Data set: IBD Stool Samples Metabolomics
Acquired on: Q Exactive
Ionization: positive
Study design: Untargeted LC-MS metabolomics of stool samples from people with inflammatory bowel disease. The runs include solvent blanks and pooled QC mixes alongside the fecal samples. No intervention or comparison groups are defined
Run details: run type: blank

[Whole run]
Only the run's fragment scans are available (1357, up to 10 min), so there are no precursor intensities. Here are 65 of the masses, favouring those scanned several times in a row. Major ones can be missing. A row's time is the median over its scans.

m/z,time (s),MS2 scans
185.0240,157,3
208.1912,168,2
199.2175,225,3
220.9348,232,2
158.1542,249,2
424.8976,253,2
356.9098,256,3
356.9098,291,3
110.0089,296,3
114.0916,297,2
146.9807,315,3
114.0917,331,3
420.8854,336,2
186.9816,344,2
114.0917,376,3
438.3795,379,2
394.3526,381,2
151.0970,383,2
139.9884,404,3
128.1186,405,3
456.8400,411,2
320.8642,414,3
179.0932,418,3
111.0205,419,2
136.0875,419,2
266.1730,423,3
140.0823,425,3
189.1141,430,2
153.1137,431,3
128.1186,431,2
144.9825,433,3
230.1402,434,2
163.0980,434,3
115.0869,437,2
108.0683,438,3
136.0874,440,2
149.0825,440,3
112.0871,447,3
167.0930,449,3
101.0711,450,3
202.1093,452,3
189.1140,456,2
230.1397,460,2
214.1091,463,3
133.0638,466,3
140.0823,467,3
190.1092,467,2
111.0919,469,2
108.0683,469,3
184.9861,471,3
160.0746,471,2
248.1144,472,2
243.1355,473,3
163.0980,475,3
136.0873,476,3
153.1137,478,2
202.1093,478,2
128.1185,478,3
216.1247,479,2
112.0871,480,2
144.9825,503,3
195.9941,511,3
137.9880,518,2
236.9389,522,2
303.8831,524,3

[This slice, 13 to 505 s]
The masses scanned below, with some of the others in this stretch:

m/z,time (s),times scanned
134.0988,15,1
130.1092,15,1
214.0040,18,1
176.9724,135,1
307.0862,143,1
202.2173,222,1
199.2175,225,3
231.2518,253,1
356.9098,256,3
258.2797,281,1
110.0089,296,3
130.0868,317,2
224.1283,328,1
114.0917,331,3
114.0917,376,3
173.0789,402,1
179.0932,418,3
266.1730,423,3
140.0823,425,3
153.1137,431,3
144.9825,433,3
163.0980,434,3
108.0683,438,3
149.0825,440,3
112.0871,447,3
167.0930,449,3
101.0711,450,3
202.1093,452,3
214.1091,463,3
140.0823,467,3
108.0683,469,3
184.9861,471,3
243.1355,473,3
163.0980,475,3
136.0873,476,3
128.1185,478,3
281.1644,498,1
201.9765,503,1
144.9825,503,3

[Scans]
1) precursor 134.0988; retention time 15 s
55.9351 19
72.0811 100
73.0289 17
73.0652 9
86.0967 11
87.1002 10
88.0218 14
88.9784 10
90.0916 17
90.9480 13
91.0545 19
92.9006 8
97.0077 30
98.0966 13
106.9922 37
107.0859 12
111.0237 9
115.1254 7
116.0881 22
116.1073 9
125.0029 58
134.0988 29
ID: Neutral losses: H2O to 116.0881. By mass alone: 107.0859 C8H11+, 86.0967 C5H12N+, 72.0811 C4H10N+.

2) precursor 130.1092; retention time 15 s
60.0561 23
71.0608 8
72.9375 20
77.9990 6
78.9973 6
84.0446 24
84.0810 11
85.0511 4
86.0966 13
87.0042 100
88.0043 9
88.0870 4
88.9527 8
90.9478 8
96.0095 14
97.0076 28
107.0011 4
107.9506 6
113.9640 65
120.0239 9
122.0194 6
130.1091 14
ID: Likely formula C4H11N5 ([M+H]+, ion C4H12N5+). Much of the strong signal is not assigned to this ion.

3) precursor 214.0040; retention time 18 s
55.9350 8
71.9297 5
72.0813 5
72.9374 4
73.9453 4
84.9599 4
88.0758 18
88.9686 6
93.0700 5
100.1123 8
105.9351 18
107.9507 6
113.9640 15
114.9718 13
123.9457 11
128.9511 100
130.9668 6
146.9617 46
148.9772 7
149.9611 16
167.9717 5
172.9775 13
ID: Reads as inorganic or metal-containing ion.

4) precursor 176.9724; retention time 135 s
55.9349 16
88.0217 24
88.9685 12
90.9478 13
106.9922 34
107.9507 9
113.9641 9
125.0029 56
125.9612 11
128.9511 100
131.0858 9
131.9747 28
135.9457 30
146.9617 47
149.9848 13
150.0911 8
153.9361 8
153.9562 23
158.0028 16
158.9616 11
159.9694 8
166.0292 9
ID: Reads as inorganic or metal-containing ion.

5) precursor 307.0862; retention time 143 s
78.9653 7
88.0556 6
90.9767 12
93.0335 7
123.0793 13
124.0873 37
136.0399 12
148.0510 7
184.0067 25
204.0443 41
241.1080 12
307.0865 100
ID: Likely Cc1cc(C)nc(NS(=O)(=O)c2ccc(NC=O)cc2)n1 (C13H14N4O3S, [M+H]+). Likely class: Benzene and substituted derivatives.
Structure candidates for C13H14N4O3S [M+H]+, most likely first: Cc1cc(C)nc(NS(=O)(=O)c2ccc(NC=O)cc2)n1, p=0.71; none of these, p=0.29
Assigned peaks: 307.0865 = C13H15N4O3S+ (precursor); 241.1080 = C13H13N4O+ (H2O2S lost); 204.0443 = C6H10N3O3S+ (C7H5N lost); 184.0067 = C7H6NO3S+ from *S(=O)(=O)c1ccc(NC=O)cc1; 148.0510 = C7H6N3O+ (C6H9NO2S lost); 136.0399 = C7H6NO2+ (C6H9N3OS lost); 124.0873 = C6H10N3+ from *Nc1nc(C)cc(C)n1; 123.0793 = C6H9N3+•; 93.0335 = C6H5O+

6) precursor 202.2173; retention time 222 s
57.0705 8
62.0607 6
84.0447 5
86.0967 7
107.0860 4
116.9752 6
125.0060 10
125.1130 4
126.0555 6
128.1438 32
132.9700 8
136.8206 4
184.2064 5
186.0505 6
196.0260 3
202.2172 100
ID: Likely formula C12H27NO ([M+H]+, ion C12H28NO+).
Assigned peaks: 202.2172 = C12H28NO+ (precursor); 184.2064 = C12H26N+ (H2O lost); 128.1438 = C8H18N+ (C4H10O lost); 86.0967 = C5H12N+ (C7H16O lost); 62.0607 = C2H8NO+ (C10H20 lost); 57.0705 = C4H9+ (C8H19NO lost)

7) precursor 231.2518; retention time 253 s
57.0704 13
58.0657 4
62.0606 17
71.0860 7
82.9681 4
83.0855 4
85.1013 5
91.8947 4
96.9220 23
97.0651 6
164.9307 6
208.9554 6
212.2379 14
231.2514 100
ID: Not annotated.

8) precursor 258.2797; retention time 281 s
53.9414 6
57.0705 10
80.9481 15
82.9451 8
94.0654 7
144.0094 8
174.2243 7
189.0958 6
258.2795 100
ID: The ion is C16H36NO+. This scan alone may not settle the call.

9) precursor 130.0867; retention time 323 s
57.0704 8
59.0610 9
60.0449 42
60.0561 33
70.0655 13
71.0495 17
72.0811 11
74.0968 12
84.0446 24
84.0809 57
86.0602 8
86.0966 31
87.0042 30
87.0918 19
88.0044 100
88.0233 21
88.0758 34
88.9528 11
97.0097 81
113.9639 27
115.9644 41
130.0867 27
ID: Ion formula probably C6H12NO2+.

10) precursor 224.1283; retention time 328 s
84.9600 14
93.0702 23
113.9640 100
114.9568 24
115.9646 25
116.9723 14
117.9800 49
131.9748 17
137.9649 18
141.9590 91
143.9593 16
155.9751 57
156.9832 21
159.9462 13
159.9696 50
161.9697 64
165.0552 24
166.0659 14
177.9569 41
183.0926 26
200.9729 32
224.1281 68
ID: Ion formula probably C12H18NO3+. The call may need more than this one scan. Much of the strong signal is not assigned to this ion.

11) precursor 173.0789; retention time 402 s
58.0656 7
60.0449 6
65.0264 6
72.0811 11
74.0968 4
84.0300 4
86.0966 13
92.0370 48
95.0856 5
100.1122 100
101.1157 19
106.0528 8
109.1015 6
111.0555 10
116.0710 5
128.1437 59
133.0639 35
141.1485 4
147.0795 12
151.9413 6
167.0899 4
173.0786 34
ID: By mass alone: 116.0710 C5H10NO2+, 111.0555 C5H7N2O+.

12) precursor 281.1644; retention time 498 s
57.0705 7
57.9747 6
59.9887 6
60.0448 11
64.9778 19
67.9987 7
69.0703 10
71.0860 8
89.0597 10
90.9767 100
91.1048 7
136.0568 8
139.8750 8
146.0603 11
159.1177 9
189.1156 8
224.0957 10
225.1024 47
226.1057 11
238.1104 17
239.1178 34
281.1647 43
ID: Neutral losses: C3H6 to 239.1178, C4H8 to 225.1024. By mass alone: 159.1177 C12H15+, 89.0597 C4H9O2+, 71.0860 C5H11+, 69.0703 C5H9+, 60.0448 C2H6NO+, 57.0705 C4H9+.

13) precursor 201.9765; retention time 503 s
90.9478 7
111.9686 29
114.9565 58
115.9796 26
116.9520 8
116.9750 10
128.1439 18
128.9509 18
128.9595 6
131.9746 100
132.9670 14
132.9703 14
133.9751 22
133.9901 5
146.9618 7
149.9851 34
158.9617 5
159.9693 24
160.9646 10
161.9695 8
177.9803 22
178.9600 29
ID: Reads as inorganic or metal-containing ion.

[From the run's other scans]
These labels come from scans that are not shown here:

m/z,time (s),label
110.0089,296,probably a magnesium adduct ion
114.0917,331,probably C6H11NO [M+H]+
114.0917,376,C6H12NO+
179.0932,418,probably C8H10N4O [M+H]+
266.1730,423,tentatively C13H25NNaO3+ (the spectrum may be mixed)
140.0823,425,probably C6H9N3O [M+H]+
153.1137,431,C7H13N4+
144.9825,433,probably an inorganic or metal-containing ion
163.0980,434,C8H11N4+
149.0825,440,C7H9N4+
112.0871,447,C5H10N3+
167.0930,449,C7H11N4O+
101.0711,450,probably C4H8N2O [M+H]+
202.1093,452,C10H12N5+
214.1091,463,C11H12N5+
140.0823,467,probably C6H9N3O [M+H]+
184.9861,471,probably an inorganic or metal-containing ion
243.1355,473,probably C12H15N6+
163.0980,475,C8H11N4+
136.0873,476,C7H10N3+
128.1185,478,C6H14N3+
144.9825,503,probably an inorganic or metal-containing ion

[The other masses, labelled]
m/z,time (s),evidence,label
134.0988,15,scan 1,not assigned
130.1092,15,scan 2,probably C4H11N5 [M+H]+ (the spectrum may be mixed)
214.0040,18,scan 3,probably an inorganic or metal-containing ion
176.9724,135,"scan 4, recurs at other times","probably an inorganic or metal-containing ion (perhaps background, or a peak's tail)"
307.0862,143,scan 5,"likely Cc1cc(C)nc(NS(=O)(=O)c2ccc(NC=O)cc2)n1, C13H14N4O3S [M+H]+"
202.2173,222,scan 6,probably C12H27NO [M+H]+
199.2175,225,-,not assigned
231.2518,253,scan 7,not assigned
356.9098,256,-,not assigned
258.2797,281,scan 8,probably C16H36NO+
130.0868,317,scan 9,tentatively C6H12NO2+
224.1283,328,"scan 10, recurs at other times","tentatively C12H18NO3+ (the spectrum may be mixed) (perhaps background, or a peak's tail)"
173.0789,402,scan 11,not assigned
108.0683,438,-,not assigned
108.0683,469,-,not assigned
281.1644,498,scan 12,not assigned
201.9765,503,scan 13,probably an inorganic or metal-containing ion